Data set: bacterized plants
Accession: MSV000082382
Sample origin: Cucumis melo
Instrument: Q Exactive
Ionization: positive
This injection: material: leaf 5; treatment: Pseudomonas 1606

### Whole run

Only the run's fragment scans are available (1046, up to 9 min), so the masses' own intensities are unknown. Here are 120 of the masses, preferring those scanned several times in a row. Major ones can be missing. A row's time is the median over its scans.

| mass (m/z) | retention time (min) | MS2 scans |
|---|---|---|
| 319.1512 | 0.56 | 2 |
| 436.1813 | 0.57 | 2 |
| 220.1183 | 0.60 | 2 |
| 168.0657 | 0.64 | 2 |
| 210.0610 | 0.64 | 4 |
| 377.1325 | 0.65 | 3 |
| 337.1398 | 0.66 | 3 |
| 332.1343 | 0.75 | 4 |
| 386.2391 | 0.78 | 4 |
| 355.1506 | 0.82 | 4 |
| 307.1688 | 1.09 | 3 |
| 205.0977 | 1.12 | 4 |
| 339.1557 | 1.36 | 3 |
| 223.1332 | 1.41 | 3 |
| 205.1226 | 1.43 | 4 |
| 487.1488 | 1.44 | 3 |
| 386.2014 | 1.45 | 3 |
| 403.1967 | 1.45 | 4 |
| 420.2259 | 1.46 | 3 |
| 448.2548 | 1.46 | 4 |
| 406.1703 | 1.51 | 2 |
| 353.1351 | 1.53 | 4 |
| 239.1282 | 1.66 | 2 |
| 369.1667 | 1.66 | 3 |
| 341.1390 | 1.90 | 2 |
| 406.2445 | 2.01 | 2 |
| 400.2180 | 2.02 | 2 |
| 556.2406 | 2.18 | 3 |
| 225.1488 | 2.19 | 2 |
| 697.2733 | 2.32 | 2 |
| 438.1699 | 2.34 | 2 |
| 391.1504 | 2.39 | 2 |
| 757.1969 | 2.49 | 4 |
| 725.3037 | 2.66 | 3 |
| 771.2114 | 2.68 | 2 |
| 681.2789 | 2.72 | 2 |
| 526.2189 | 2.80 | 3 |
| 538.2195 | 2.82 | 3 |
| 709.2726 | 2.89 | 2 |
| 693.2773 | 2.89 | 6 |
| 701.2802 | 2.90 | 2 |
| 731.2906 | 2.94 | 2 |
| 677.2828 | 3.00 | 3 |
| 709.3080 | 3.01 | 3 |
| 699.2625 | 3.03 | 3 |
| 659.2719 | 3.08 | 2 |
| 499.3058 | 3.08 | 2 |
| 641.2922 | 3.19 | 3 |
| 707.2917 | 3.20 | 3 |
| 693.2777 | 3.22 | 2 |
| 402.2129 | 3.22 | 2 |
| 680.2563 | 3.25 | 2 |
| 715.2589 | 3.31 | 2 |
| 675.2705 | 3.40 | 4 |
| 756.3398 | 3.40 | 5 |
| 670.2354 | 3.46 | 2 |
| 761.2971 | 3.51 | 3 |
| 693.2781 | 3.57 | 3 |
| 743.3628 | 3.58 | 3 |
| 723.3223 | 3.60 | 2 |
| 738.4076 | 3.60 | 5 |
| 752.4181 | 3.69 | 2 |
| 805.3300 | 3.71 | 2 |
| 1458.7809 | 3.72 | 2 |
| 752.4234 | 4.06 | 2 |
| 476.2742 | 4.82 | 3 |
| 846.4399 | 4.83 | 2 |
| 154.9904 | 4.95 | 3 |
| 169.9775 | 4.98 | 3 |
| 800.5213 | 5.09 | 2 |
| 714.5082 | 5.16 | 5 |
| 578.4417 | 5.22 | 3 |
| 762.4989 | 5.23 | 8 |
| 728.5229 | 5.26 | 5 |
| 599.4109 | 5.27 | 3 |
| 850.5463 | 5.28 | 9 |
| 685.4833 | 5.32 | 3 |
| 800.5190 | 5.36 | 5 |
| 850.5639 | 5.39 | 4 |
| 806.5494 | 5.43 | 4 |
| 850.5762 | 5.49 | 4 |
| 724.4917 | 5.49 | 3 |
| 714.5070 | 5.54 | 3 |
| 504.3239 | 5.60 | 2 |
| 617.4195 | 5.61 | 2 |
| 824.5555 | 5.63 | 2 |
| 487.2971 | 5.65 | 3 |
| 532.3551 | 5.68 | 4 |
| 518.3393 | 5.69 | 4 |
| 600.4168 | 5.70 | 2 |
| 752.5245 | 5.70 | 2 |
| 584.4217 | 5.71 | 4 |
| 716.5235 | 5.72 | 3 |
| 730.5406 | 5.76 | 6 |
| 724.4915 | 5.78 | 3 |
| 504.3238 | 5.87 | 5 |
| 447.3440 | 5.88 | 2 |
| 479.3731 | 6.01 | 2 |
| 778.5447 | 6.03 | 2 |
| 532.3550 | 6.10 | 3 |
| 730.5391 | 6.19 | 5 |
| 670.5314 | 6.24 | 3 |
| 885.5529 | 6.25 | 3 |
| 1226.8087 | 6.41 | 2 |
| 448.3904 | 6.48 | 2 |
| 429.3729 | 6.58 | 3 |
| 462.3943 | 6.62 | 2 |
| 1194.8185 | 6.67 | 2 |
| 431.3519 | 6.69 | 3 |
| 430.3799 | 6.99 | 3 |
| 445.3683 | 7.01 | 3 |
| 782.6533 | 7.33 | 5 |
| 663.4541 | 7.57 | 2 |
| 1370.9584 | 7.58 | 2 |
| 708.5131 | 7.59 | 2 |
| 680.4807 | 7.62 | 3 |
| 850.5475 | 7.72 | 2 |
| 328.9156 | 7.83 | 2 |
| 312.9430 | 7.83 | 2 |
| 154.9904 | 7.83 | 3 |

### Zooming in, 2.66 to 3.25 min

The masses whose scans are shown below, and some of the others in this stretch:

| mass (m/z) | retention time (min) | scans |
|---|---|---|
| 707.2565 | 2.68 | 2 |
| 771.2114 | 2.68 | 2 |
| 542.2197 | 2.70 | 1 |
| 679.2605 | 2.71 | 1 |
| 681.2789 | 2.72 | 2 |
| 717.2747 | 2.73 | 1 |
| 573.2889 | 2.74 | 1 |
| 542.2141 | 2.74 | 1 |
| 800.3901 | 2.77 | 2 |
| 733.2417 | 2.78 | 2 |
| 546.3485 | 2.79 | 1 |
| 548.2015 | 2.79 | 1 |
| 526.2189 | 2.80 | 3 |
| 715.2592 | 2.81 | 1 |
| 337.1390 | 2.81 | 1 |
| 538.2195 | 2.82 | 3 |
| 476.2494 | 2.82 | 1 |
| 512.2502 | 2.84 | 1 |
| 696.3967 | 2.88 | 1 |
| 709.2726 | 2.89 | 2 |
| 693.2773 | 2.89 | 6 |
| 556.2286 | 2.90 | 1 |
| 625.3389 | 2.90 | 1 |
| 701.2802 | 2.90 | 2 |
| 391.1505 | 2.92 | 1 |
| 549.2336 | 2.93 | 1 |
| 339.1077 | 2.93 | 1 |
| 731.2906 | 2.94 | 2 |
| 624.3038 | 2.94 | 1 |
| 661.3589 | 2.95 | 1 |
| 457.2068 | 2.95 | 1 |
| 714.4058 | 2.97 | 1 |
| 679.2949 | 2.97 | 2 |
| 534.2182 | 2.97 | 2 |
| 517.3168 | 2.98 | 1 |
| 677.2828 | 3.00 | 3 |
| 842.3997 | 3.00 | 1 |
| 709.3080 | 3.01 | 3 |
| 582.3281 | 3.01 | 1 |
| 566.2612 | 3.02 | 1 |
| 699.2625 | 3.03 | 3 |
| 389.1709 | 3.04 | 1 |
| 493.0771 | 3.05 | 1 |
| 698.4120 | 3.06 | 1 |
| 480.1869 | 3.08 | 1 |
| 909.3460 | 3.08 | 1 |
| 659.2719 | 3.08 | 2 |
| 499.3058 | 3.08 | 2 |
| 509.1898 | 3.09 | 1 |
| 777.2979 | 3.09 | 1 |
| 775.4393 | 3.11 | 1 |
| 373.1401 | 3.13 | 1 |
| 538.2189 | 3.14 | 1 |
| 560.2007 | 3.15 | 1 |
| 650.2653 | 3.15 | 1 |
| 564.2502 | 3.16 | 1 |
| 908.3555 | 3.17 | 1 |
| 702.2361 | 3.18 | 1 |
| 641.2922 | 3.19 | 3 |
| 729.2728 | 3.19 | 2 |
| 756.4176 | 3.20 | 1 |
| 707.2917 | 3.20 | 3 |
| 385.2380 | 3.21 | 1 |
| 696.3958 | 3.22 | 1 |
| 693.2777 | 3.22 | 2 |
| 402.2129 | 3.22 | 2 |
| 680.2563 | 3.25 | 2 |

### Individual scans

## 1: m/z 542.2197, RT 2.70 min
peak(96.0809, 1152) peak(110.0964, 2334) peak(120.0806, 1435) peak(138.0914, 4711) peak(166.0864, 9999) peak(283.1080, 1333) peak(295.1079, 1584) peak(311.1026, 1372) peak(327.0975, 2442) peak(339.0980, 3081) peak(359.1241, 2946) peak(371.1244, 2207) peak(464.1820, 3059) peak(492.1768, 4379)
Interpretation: By mass alone: 138.0914 C8H12NO+, 120.0806 C8H10N+, 110.0964 C7H12N+, 96.0809 C6H10N+.

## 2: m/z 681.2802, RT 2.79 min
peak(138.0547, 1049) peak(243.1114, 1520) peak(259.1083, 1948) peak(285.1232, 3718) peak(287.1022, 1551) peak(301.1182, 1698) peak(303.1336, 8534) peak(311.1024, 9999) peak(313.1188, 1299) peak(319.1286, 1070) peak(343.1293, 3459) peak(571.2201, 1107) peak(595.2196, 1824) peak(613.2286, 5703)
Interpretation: Ion formula probably C34H41N4O11+. Estimated probability 0.59.
Assigned peaks: 138.0547 C7H8NO2+; 259.1083 C14H15N2O3+; 285.1232 C16H17N2O3+; 287.1022 C15H15N2O4+; 301.1182 C16H17N2O4+; 303.1336 C16H19N2O4+; 311.1024 C17H15N2O4+; 313.1188 C17H17N2O4+; 319.1286 C16H19N2O5+; 343.1293 C18H19N2O5+; 571.2201 C31H31N4O7+; 613.2286 C33H33N4O8+

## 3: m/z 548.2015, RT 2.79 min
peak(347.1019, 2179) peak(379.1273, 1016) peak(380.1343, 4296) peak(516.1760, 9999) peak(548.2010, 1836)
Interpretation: Ion C27H31N3NaO8+, likely [M+Na]+ of C27H31N3O8; structure open. Another ion of the same compound would help confirm this. Estimated probability 0.80.
Assigned peaks: 347.1019 C20H15N2O4+; 379.1273 C19H20N2NaO5+; 380.1343 C18H22NO8+; 516.1760 C26H27N3NaO7+ loss of CH4O; 548.2010 precursor

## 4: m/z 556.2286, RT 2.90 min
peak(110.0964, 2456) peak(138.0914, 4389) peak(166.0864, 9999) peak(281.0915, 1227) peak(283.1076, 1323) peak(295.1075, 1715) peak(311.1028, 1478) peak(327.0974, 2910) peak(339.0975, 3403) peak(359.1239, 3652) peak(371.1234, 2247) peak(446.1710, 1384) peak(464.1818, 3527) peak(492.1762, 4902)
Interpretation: Ion C28H34N3O9+, likely [M+H]+ of C28H33N3O9; structure open. Estimated probability 0.96. Class: Tetrapyrroles and derivatives.
Assigned peaks: 110.0964 C7H12N+; 138.0914 C8H12NO+; 166.0864 C9H12NO2+; 281.0915 C16H13N2O3+; 283.1076 C16H15N2O3+; 295.1075 C17H15N2O3+; 311.1028 C17H15N2O4+; 327.0974 C17H15N2O5+; 339.0975 C18H15N2O5+; 359.1239 C18H19N2O6+; 371.1234 C19H19N2O6+; 446.1710 C25H24N3O5+; 464.1818 C25H26N3O6+ loss of C3H8O3; 492.1762 C26H26N3O7+

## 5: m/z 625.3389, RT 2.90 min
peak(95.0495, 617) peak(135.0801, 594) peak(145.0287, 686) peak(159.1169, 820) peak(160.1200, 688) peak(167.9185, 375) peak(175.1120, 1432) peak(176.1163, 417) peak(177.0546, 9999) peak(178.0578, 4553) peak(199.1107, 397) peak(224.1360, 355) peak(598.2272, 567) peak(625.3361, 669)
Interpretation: Ion formula probably C36H49O9+. Another ion of the same compound would help confirm this. Estimated probability 0.61.
Assigned peaks: 95.0495 C6H7O+; 135.0801 C9H11O+; 145.0287 C9H5O2+; 159.1169 C12H15+; 175.1120 C12H15O+; 177.0546 C10H9O3+; 625.3361 precursor

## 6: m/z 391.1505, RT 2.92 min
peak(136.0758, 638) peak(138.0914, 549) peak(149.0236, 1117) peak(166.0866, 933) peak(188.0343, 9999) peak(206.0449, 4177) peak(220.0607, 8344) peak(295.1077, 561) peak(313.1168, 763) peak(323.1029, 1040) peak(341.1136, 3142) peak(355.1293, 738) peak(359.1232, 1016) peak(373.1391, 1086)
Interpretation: Ion C19H23N2O7+, likely [M+H]+ of C19H22N2O7; structure open. Estimated probability 0.85.
Assigned peaks: 136.0758 C8H10NO+; 138.0914 C8H12NO+; 149.0236 C8H5O3+; 166.0866 C9H12NO2+; 188.0343 C10H6NO3+; 206.0449 C10H8NO4+; 220.0607 C11H10NO4+; 295.1077 C17H15N2O3+; 323.1029 C18H15N2O4+; 341.1136 C18H17N2O5+; 355.1293 C19H19N2O5+ loss of 2 H2O; 359.1232 C18H19N2O6+ loss of CH4O; 373.1391 C19H21N2O6+ loss of H2O

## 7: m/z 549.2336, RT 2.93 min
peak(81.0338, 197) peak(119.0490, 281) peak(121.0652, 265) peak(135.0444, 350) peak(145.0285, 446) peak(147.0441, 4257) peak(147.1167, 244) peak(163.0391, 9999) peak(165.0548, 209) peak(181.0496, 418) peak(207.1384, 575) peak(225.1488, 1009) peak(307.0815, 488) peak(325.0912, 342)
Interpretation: Ion C28H37O11+, likely [M+H]+ of C28H36O11; structure open. Estimated probability 0.96.
Candidates for C28H36O11 [M+H]+, with the chance of each: CC1=CC(=O)CC(C)(C)C1(O)C=CC(C)OC1OC(COC(=O)C=Cc2ccc(O)c(O)c2)C(O)C(O)C1O, p=0.30; CC(=O)C=CC1=C(C)C(O)C(OC2OC(COC(=O)C=Cc3ccc(O)c(O)c3)C(O)C(O)C2O)CC1(C)C, p=0.27; other, p=0.43
Assigned peaks: 145.0285 C9H5O2+; 147.0441 C9H7O2+; 163.0391 C9H7O3+; 181.0496 C9H9O4+; 207.1384 C13H19O2+; 225.1488 C13H21O3+; 307.0815 C15H15O7+

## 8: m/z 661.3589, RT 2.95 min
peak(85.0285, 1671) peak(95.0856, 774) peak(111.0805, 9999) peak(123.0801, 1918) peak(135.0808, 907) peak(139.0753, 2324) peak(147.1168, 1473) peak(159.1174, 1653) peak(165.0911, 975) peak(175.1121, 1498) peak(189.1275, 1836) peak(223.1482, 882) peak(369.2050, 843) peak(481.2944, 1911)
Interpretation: The ion is C36H53O11+. Estimated probability 1.00. Class: Steroids and steroid derivatives.
Assigned peaks: 85.0285 C4H5O2+; 95.0856 C7H11+; 111.0805 C7H11O+; 123.0801 C8H11O+; 135.0808 C9H11O+; 139.0753 C8H11O2+; 147.1168 C11H15+; 159.1174 C12H15+; 165.0911 C10H13O2+; 175.1121 C12H15O+; 189.1275 C13H17O+; 223.1482 C17H19+; 369.2050 C23H29O4+; 481.2944 C30H41O5+

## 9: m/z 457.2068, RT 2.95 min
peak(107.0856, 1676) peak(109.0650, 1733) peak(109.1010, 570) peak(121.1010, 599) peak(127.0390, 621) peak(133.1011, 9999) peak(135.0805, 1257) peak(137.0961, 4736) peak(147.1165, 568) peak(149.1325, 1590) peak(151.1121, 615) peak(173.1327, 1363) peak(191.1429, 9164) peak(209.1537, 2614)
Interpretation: Ion C22H33O10+, likely [M+H]+ of C22H32O10; structure open. Estimated probability 0.97. Class: Fatty Acyls.
Candidates for C22H32O10 [M+H]+, with the chance of each: CC1=CC(=O)CC(C)(C)C1C=CC(C)OC1OC(COC(=O)CC(=O)O)C(O)C(O)C1O (in silico), p=0.19; other, p=0.81
Assigned peaks: 107.0856 C8H11+; 109.0650 C7H9O+; 109.1010 C8H13+; 121.1010 C9H13+; 127.0390 C6H7O3+; 133.1011 C10H13+; 135.0805 C9H11O+; 137.0961 C9H13O+; 147.1165 C11H15+; 149.1325 C11H17+; 151.1121 C10H15O+; 173.1327 C13H17+; 191.1429 C13H19O+; 209.1537 C13H21O2+

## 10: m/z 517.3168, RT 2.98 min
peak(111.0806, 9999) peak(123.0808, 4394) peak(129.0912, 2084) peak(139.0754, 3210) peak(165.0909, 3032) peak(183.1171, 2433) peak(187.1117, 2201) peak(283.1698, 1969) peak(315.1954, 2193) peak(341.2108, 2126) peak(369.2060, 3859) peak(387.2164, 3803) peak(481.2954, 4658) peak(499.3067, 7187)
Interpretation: The ion is C30H45O7+. Estimated probability 1.00.
Assigned peaks: 111.0806 C7H11O+; 123.0808 C8H11O+; 129.0912 C7H13O2+; 139.0754 C8H11O2+; 165.0909 C10H13O2+; 183.1171 C14H15+; 187.1117 C13H15O+; 283.1698 C19H23O2+; 315.1954 C20H27O3+; 341.2108 C22H29O3+; 369.2060 C23H29O4+; 387.2164 C23H31O5+; 481.2954 C30H41O5+ loss of 2 H2O; 499.3067 C30H43O6+ loss of H2O

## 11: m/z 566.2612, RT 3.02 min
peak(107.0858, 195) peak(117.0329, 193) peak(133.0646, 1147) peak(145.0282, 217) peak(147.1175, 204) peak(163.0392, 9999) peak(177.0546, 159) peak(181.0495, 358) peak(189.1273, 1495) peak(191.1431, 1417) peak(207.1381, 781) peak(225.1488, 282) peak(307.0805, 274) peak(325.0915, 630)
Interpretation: [M+NH4]+ of C28H36O11; a weak lead is CC(=O)C=CC1=C(C)C(O)C(OC2OC(COC(=O)C=Cc3ccc(O)c(O)c3)C(O)C(O)C2O)CC1(C)C or something close to it. Estimated probability 0.51.
Candidates for C28H36O11 [M+NH4]+, with the chance of each: CC(=O)C=CC1=C(C)C(O)C(OC2OC(COC(=O)C=Cc3ccc(O)c(O)c3)C(O)C(O)C2O)CC1(C)C, p=0.27; CC1=CC(=O)CC(C)(C)C1(O)C=CC(C)OC1OC(COC(=O)C=Cc2ccc(O)c(O)c2)C(O)C(O)C1O, p=0.25; other, p=0.48
Assigned peaks: 133.0646 C9H9O+; 163.0392 C9H7O3+; 189.1273 C13H17O+; 191.1431 C13H19O+; 207.1381 C13H19O2+; 325.0915 C15H17O8+

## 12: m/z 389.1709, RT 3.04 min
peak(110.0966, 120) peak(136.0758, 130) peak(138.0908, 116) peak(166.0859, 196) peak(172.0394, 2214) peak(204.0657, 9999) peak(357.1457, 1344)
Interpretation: Ion C20H25N2O6+, likely [M+H]+ of C20H24N2O6; structure open. Estimated probability 0.74.
Assigned peaks: 172.0394 C10H6NO2+; 204.0657 C11H10NO3+; 357.1457 C19H21N2O5+ loss of CH4O

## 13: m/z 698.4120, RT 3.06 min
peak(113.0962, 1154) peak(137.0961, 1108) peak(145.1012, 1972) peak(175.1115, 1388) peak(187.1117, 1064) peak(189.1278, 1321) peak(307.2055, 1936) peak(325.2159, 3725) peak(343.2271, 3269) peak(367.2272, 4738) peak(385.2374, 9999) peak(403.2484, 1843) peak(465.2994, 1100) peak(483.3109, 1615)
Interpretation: Ion C36H60NO12+, likely [M+NH4]+ of C36H56O12; structure open. Estimated probability 1.00. Class: Steroids and steroid derivatives.
Candidates for C36H56O12 [M+NH4]+, with the chance of each: CC(C)(O)C=CC(O)C(C)(O)C1C(O)CC2(C)C3CC=C4C(CC(OC5OC(CO)C(O)C(O)C5O)C(=O)C4(C)C)C3(C)C(=O)CC12C (in silico), p=0.11; CC1(C)C(=O)C(OC2OC(CO)C(O)C(O)C2O)CC2C1=CCC1C2(C)C(=O)CC2(C)C(C3(C)OC(C(C)(C)O)CC3O)C(O)CC12C, p=0.06; CC(=CC1CC(C)(O)C2C(CC3(C)C4C(O)C=C5C(CC(OC6OC(CO)C(O)C(O)C6O)C(O)C5(C)C)C4(C)C(=O)CC23C)O1)CO, p=0.04; other, p=0.79
Assigned peaks: 113.0962 C7H13O+; 137.0961 C9H13O+; 145.1012 C11H13+; 175.1115 C12H15O+; 187.1117 C13H15O+; 189.1278 C13H17O+; 307.2055 C22H27O+; 325.2159 C22H29O2+; 343.2271 C22H31O3+; 367.2272 C24H31O3+; 385.2374 C24H33O4+; 403.2484 C24H35O5+

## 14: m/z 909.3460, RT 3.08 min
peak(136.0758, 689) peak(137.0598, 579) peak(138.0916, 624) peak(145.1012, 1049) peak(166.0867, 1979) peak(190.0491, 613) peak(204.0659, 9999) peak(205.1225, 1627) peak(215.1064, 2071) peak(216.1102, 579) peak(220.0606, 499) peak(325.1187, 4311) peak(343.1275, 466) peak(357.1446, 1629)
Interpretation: By mass alone: 166.0867 C9H12NO2+, 145.1012 C11H13+, 138.0916 C8H12NO+, 136.0758 C8H10NO+.

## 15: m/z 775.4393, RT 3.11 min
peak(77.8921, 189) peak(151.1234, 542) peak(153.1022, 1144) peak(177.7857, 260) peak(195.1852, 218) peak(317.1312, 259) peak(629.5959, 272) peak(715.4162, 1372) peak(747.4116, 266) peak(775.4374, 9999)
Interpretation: Ion formula probably C44H64NaO10+.

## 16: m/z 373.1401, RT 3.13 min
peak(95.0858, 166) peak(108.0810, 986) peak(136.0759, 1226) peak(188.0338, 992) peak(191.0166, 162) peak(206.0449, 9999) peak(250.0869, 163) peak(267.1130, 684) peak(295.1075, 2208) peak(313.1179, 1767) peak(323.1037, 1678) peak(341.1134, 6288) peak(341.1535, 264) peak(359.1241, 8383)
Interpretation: Ion C19H21N2O6+, likely [M+H]+ of C19H20N2O6; structure open. Estimated probability 0.86.
Assigned peaks: 108.0810 C7H10N+; 136.0759 C8H10NO+; 188.0338 C10H6NO3+; 206.0449 C10H8NO4+; 267.1130 C16H15N2O2+; 295.1075 C17H15N2O3+ loss of C2H6O3; 313.1179 C17H17N2O4+ loss of C2H4O2; 323.1037 C18H15N2O4+; 341.1134 C18H17N2O5+ loss of CH4O; 359.1241 C18H19N2O6+ loss of CH2

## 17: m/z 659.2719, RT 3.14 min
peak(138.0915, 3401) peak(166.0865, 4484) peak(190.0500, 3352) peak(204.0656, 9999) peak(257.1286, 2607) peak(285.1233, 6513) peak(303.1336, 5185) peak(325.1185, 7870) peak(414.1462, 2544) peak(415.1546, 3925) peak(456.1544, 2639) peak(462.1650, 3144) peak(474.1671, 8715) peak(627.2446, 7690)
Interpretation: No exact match. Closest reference: Ep-PxB-6, C=CC1=C(C)C(=Cc2[nH]c(C3c4[nH]c(Cc5[nH]c(C=O)c(C)c5CCO)c(C)c4C(=O)C3C(=O)OC)c(CCC(=O)O)c2C)NC1=O ([M+H]+ 643.2762), shifted by +15.9949 (+O). 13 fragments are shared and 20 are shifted. Likely C35H38N4O9, observed as [M+H]+. Most simply an extra oxygen (hydroxylated or oxidized form), position undetermined. The formula is firmer than the structure.
Assigned peaks: 138.0915 C8H12NO+; 166.0865 C9H12NO2+; 190.0500 C10H8NO3+; 204.0656 C11H10NO3+; 285.1233 C16H17N2O3+; 303.1336 C16H19N2O4+; 325.1185 C18H17N2O4+; 415.1546 C26H23O5+; 456.1544 C26H22N3O5+; 462.1650 C25H24N3O6+; 474.1671 C26H24N3O6+; 627.2446 C34H35N4O8+ loss of CH4O

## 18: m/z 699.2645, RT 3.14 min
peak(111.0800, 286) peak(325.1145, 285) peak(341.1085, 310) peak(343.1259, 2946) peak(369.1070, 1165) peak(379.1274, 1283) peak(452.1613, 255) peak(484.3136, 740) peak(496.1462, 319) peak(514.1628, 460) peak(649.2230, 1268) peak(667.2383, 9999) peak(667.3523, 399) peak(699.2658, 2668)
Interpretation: Ion C35H40N4NaO10+, likely [M+Na]+ of C35H40N4O10; structure open. Estimated probability 0.98.
Candidates for C35H40N4O10 [M+Na]+, with the chance of each: Ep-PxB-3, COC(=O)C1C(=O)c2c([nH]c(Cc3[nH]c(C=O)c(C)c3CCO)c2C)C1c1[nH]c(C=C2NC(=O)C(C(O)CO)=C2C)c(C)c1CCC(=O)O (in silico), p=0.21; other, p=0.79
Assigned peaks: 379.1274 C19H20N2NaO5+; 667.2383 C34H36N4NaO9+ loss of CH4O; 699.2658 precursor

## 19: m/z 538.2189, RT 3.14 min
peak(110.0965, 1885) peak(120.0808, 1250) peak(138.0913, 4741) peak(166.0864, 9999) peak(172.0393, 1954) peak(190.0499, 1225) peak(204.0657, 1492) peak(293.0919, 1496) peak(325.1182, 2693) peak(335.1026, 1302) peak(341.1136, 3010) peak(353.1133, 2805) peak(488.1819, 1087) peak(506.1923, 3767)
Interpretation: Ion C28H32N3O8+, likely [M+H]+ of C28H31N3O8; structure open. Estimated probability 0.82.
Assigned peaks: 110.0965 C7H12N+; 120.0808 C8H10N+; 138.0913 C8H12NO+; 166.0864 C9H12NO2+; 172.0393 C10H6NO2+; 190.0499 C10H8NO3+; 204.0657 C11H10NO3+; 293.0919 C17H13N2O3+; 325.1182 C18H17N2O4+; 335.1026 C19H15N2O4+; 341.1136 C18H17N2O5+; 353.1133 C19H17N2O5+; 488.1819 C27H26N3O6+; 506.1923 C27H28N3O7+ loss of CH4O

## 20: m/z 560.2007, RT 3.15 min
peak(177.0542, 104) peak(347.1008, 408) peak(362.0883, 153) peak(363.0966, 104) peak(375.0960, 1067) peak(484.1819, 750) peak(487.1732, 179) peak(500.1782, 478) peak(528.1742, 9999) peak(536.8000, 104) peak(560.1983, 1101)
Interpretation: Elutes with scan 19, and together they fit one molecule, C28H31N3O8, as [M+H]+ there and [M+Na]+ here. That would make the ion C28H31N3NaO8+.
Assigned peaks: 347.1008 C18H16N2NaO4+; 375.0960 C19H16N2NaO5+; 500.1782 C26H27N3NaO6+ loss of C2H4O2; 528.1742 C27H27N3NaO7+ loss of CH4O; 560.1983 precursor

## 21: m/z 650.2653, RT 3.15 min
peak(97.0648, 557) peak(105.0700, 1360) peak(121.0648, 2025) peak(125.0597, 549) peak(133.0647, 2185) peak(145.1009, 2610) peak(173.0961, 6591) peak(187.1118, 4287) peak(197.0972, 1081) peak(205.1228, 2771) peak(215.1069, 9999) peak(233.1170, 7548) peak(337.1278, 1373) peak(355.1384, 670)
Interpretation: Tentative formulas, best first: C28H44NO16+ 0.83. The first would be C28H40O16 as [M+NH4]+. Under C28H44NO16+: assigned ions: 355.1384 C17H23O8+, 337.1278 C17H21O7+, 233.1170 C14H17O3+, 215.1069 C14H15O2+, 205.1228 C13H17O2+, 187.1118 C13H15O+, 173.0961 C12H13O+, 145.1009 C11H13+, 133.0647 C9H9O+, 125.0597 C7H9O2+, 121.0648 C8H9O+, 105.0700 C8H9+, 97.0648 C6H9O+.

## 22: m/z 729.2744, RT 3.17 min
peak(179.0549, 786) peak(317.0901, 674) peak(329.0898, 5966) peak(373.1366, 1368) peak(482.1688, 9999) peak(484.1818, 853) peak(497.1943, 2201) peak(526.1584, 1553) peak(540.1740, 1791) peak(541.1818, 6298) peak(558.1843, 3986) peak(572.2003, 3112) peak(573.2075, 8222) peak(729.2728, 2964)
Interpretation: Ion C36H42N4NaO11+, likely [M+Na]+ of C36H42N4O11; structure open. Another ion of the same compound would help confirm this. Estimated probability 0.71.
Assigned peaks: 317.0901 C17H14N2NaO3+; 329.0898 C18H14N2NaO3+; 482.1688 C26H25N3NaO5+; 484.1818 C22H30NO11+; 526.1584 C27H25N3NaO7+; 540.1740 C28H27N3NaO7+; 558.1843 C28H29N3NaO8+; 572.2003 C29H31N3NaO8+; 729.2728 precursor

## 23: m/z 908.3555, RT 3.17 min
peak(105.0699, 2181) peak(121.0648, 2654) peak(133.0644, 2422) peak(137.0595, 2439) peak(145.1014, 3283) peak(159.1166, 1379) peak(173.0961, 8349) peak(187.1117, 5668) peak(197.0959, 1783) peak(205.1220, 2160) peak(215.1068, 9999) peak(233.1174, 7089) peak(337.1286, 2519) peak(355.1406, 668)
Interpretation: By mass alone: 159.1166 C12H15+, 145.1014 C11H13+, 121.0648 C8H9O+, 105.0699 C8H9+.

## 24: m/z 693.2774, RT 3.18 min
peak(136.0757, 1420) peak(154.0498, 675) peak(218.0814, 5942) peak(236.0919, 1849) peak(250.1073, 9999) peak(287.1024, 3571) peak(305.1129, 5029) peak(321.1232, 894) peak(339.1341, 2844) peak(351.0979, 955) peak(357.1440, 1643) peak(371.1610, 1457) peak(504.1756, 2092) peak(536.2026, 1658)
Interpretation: Tentative formulas, best first: C35H41N4O11+ 0.10. By mass alone: 154.0498 C7H8NO3+, 136.0757 C8H10NO+.

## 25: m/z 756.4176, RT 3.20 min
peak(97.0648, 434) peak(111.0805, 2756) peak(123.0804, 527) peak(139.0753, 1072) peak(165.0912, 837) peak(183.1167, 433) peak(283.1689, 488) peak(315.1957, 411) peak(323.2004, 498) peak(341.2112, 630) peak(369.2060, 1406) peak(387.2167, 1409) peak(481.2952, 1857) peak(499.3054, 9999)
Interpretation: Ion C38H62NO14+, likely [M+NH4]+ of C38H58O14; structure open. Estimated probability 0.72. Class: Steroids and steroid derivatives.
Candidates for C38H58O14 [M+NH4]+, with the chance of each: CC(=O)OC(C)(C)C=CC(=O)C(C)(O)C1C(O)CC2(C)C3C(O)C=C4C(CC(OC5OC(CO)C(O)C(O)C5O)C(O)C4(C)C)C3(C)C(=O)CC12C (in silico), p=0.10; other, p=0.90
Assigned peaks: 97.0648 C6H9O+; 111.0805 C7H11O+; 123.0804 C8H11O+; 139.0753 C8H11O2+; 165.0912 C10H13O2+; 183.1167 C14H15+; 283.1689 C19H23O2+; 315.1957 C20H27O3+; 323.2004 C22H27O2+; 341.2112 C22H29O3+; 369.2060 C23H29O4+; 387.2167 C23H31O5+; 499.3054 C30H43O6+

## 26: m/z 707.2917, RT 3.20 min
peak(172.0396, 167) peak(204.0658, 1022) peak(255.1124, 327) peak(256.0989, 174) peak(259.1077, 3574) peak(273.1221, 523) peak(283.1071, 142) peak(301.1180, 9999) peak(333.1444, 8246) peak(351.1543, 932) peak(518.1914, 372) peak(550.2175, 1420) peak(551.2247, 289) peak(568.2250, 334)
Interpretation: Elutes with scan 22, and together they fit one molecule, C36H42N4O11, as [M+Na]+ there and [M+H]+ here. That would make the ion C36H43N4O11+.
Assigned peaks: 204.0658 C11H10NO3+; 259.1077 C14H15N2O3+; 301.1180 C16H17N2O4+; 333.1444 C17H21N2O5+; 351.1543 C17H23N2O6+; 550.2175 C29H32N3O8+

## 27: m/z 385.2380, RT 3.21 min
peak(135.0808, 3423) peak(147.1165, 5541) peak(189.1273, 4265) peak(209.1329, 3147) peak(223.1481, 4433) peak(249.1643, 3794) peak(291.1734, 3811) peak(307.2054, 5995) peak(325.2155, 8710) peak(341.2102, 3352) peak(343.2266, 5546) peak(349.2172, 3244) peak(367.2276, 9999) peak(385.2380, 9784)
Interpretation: The ion is C24H33O4+. Estimated probability 1.00.
Assigned peaks: 135.0808 C9H11O+; 147.1165 C11H15+; 189.1273 C13H17O+; 209.1329 C16H17+; 223.1481 C17H19+; 249.1643 C19H21+; 291.1734 C21H23O+; 307.2054 C22H27O+ loss of C2H6O3; 325.2155 C22H29O2+ loss of C2H4O2; 341.2102 C22H29O3+ loss of C2H4O; 343.2266 C22H31O3+ loss of C2H2O; 349.2172 C24H29O2+ loss of 2 H2O; 367.2276 C24H31O3+ loss of H2O; 385.2380 precursor

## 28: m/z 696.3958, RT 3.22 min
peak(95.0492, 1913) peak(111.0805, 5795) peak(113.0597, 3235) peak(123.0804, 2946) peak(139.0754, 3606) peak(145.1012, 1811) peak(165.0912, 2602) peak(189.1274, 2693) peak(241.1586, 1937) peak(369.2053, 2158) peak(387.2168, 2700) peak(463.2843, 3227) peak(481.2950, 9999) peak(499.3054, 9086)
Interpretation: Ion C36H58NO12+, likely [M+NH4]+ of C36H54O12; structure open. Estimated probability 0.96. Class: Steroids and steroid derivatives.
Candidates for C36H54O12 [M+NH4]+, with the chance of each: arvenin III, CC(C)(O)C=CC(=O)C(C)(O)C1C(O)CC2(C)C3CC=C4C(CC(OC5OC(CO)C(O)C(O)C5O)C(=O)C4(C)C)C3(C)C(=O)CC12C, p=0.12; other, p=0.88
Assigned peaks: 95.0492 C6H7O+; 111.0805 C7H11O+; 113.0597 C6H9O2+; 123.0804 C8H11O+; 139.0754 C8H11O2+; 145.1012 C11H13+; 165.0912 C10H13O2+; 189.1274 C13H17O+; 241.1586 C17H21O+; 369.2053 C23H29O4+; 387.2168 C23H31O5+; 499.3054 C30H43O6+

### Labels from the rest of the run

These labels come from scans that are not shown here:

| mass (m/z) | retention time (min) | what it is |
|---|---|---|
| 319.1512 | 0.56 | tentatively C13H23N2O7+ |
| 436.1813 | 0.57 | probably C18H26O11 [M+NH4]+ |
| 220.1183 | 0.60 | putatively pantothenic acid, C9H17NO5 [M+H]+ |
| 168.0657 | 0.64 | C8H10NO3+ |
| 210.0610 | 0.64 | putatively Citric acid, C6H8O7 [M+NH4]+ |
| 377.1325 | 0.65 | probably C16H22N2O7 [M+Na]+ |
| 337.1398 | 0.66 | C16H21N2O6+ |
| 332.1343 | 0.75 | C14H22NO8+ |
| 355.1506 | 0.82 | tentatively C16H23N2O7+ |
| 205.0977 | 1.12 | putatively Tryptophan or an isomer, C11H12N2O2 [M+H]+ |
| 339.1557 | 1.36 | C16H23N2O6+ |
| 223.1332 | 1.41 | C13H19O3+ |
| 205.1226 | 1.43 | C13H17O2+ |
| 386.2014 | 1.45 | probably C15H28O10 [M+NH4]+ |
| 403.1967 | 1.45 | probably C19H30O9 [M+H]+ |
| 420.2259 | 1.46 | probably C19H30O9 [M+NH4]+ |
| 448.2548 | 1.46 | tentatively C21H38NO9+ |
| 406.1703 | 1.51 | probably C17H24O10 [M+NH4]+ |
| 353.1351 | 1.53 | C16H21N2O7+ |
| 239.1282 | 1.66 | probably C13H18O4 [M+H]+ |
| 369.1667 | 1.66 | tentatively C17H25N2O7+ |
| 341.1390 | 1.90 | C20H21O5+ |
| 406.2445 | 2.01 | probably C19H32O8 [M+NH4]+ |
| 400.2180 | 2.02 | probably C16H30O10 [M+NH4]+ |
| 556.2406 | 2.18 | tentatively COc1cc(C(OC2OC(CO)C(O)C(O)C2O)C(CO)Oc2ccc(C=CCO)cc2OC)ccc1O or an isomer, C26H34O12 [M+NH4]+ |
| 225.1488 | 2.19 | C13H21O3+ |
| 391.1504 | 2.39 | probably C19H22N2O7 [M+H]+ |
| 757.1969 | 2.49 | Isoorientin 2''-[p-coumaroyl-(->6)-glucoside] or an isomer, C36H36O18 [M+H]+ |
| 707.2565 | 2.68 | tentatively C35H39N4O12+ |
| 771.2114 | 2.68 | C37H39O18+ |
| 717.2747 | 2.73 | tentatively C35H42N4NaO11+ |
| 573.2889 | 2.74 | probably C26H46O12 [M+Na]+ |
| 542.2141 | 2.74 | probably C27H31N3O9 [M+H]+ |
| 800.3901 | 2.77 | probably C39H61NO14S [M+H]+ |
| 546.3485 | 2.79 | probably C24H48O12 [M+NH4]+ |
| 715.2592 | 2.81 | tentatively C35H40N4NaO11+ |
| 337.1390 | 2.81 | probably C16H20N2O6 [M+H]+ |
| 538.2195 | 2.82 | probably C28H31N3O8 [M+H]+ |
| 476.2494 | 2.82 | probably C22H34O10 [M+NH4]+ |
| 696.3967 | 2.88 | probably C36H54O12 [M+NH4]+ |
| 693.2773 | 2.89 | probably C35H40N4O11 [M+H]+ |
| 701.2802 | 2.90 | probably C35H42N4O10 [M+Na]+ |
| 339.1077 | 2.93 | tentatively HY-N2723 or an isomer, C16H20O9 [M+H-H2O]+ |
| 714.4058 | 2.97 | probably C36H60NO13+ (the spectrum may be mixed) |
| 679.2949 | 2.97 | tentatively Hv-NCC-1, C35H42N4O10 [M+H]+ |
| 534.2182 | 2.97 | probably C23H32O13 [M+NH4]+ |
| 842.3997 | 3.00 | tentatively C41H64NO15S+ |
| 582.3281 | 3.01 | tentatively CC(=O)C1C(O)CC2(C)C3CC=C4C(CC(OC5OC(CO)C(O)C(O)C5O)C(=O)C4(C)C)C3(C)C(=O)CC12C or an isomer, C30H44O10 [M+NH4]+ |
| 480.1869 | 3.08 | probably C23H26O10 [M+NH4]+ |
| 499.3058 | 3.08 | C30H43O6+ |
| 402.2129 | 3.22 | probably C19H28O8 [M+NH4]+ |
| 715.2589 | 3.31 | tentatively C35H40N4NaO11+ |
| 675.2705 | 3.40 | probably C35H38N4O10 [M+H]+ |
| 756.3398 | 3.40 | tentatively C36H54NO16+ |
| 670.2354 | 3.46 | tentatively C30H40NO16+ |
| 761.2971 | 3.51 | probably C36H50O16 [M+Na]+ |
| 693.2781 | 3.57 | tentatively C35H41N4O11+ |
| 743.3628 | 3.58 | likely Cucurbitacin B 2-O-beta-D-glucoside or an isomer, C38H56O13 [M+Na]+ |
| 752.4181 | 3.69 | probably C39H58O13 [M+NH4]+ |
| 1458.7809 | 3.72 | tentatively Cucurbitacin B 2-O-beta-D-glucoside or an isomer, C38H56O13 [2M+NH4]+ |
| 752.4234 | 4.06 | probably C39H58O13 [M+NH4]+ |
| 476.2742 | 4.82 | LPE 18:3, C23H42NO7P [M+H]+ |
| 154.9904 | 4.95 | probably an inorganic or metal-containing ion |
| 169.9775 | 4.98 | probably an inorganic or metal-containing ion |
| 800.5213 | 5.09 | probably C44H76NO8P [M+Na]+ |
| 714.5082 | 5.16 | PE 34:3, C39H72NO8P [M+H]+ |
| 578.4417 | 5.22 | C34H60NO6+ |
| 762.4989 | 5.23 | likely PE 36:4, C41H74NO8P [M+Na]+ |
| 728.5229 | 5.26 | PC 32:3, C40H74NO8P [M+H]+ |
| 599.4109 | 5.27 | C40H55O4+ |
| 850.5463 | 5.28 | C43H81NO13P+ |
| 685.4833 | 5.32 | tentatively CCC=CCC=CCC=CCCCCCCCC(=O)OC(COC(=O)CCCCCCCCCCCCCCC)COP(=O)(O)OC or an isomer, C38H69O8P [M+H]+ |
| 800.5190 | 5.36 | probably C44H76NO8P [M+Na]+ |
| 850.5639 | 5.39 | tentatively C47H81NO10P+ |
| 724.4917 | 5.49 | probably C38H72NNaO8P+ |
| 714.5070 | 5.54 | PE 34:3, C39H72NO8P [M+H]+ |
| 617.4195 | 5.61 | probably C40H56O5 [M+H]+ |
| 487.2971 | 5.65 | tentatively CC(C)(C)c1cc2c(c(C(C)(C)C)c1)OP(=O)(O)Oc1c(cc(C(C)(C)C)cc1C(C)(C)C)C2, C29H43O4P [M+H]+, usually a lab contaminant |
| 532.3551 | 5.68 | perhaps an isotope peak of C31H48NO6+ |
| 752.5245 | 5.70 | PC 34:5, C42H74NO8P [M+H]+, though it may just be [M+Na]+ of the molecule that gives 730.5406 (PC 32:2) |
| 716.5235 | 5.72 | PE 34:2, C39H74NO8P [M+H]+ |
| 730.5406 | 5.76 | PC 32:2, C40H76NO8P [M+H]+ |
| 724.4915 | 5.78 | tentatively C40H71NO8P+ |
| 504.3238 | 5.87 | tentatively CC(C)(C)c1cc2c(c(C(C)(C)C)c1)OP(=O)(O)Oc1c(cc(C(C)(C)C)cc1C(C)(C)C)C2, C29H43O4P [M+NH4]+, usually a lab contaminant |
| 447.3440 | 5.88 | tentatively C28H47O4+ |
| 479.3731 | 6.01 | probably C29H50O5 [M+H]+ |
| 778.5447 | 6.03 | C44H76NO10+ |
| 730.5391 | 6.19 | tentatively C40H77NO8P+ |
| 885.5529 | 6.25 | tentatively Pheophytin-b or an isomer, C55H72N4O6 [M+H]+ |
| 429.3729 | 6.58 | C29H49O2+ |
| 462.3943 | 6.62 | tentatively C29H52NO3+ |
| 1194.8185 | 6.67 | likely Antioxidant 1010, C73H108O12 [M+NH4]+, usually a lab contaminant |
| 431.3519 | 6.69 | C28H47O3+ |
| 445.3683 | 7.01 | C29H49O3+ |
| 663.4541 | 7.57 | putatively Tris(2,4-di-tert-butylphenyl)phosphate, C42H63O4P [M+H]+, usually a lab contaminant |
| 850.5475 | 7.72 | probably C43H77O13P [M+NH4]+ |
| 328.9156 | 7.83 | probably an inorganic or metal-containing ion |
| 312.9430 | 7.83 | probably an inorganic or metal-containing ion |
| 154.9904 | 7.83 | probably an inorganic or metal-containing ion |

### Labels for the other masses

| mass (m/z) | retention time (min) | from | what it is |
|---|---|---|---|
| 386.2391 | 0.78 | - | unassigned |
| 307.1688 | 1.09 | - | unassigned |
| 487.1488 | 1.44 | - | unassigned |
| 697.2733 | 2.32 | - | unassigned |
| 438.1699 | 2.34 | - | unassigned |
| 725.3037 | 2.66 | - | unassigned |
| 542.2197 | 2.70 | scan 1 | unassigned |
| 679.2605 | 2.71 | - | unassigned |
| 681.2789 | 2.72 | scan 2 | tentatively C34H41N4O11+ |
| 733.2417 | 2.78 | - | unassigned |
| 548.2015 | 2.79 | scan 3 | probably C27H31N3O8 [M+Na]+ |
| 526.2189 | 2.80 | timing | probably [M+H]+ of the molecule that gives 548.2015 (C27H31N3O8) |
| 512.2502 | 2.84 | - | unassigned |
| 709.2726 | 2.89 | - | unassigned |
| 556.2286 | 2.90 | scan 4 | probably C28H33N3O9 [M+H]+ |
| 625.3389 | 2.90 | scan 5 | tentatively C36H49O9+ |
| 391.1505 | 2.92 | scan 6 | probably C19H22N2O7 [M+H]+ |
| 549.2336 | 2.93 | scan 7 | probably C28H36O11 [M+H]+ |
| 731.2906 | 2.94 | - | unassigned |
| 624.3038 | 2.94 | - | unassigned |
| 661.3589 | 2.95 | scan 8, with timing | probably [M+H-H2O]+ of the molecule that gives 696.3967 (C36H54O12) |
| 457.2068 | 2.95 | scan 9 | probably C22H32O10 [M+H]+ |
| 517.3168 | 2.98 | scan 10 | C30H45O7+ |
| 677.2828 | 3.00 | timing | probably [M+H]+ of the molecule that gives 699.2625 (C35H40N4O10) |
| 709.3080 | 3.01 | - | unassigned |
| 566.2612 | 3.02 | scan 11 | tentatively CC(=O)C=CC1=C(C)C(O)C(OC2OC(COC(=O)C=Cc3ccc(O)c(O)c3)C(O)C(O)C2O)CC1(C)C or an isomer, C28H36O11 [M+NH4]+ |
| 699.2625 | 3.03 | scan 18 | probably C35H40N4O10 [M+Na]+ |
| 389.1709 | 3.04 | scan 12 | probably C20H24N2O6 [M+H]+ |
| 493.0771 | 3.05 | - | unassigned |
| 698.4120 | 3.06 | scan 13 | probably C36H56O12 [M+NH4]+ |
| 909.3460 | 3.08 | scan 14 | unassigned |
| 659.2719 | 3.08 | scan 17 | probably C35H38N4O9 [M+H]+ |
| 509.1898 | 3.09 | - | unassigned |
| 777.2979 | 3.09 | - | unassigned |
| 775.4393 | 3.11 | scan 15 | tentatively C44H64NaO10+ |
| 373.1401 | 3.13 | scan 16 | probably C19H20N2O6 [M+H]+ |
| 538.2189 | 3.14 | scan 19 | probably C28H31N3O8 [M+H]+ |
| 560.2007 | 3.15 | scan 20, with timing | probably [M+Na]+ of the molecule that gives 538.2189 (C28H31N3O8) |
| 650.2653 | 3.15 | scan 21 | unassigned |
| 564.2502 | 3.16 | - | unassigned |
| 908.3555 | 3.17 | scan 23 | unassigned |
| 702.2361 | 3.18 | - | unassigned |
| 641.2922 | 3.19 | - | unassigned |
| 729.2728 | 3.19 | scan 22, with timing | probably [M+Na]+ of the molecule that gives 707.2917 (C36H42N4O11) |
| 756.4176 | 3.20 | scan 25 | probably C38H58O14 [M+NH4]+ |
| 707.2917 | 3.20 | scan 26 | probably C36H42N4O11 [M+H]+ |
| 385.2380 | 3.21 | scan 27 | C24H33O4+ |
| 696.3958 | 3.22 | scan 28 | probably C36H54O12 [M+NH4]+ |
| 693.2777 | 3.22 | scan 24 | unassigned |
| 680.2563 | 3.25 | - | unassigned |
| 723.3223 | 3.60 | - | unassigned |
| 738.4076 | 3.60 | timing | probably [M+NH4]+ of the molecule that gives 743.3628 (likely Cucurbitacin B 2-O-beta-D-glucoside or an isomer) |
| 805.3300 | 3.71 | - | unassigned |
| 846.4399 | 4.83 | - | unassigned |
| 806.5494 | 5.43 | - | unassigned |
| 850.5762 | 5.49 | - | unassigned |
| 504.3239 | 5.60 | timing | probably [M+NH4]+ of the molecule that gives 487.2971 (C29H43O4P), usually a lab contaminant |
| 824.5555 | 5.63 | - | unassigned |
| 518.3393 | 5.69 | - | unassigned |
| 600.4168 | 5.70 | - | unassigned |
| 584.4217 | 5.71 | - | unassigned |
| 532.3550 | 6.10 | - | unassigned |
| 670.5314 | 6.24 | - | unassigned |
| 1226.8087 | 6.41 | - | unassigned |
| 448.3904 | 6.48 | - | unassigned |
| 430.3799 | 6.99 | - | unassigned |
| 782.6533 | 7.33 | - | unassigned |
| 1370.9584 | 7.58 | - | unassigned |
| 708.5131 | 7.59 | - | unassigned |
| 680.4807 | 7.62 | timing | probably [M+NH4]+ of the molecule that gives 663.4541 (putatively Tris(2,4-di-tert-butylphenyl)phosphate), usually a lab contaminant |

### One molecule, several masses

- At 2.79 min, 2 masses probably come from one molecule, C27H31N3O8: 548.2015 [M+Na]+ and 526.2189 [M+H]+.
- At 2.88 min, 2 masses probably come from one molecule, C36H54O12: 696.3967 [M+NH4]+ and 661.3589 [M+H-H2O]+.
- At 3.03 min, 2 masses probably come from one molecule, C35H40N4O10: 699.2625 [M+Na]+ and 677.2828 [M+H]+.
- At 3.14 min, 2 masses probably come from one molecule, C28H31N3O8: 538.2189 [M+H]+ and 560.2007 [M+Na]+.
- At 3.20 min, 2 masses probably come from one molecule, C36H42N4O11: 707.2917 [M+H]+ and 729.2728 [M+Na]+.
- At 3.58 min, 2 masses probably come from one molecule, likely Cucurbitacin B 2-O-beta-D-glucoside or an isomer (C38H56O13): 743.3628 [M+Na]+ and 738.4076 [M+NH4]+.
- At 5.65 min, 2 masses probably come from one molecule, tentatively CC(C)(C)c1cc2c(c(C(C)(C)C)c1)OP(=O)(O)Oc1c(cc(C(C)(C)C)cc1C(C)(C)C)C2 (C29H43O4P), usually a lab contaminant: 487.2971 [M+H]+ and 504.3239 [M+NH4]+.
- At 7.57 min, 2 masses probably come from one molecule, putatively Tris(2,4-di-tert-butylphenyl)phosphate (C42H63O4P), usually a lab contaminant: 663.4541 [M+H]+ and 680.4807 [M+NH4]+.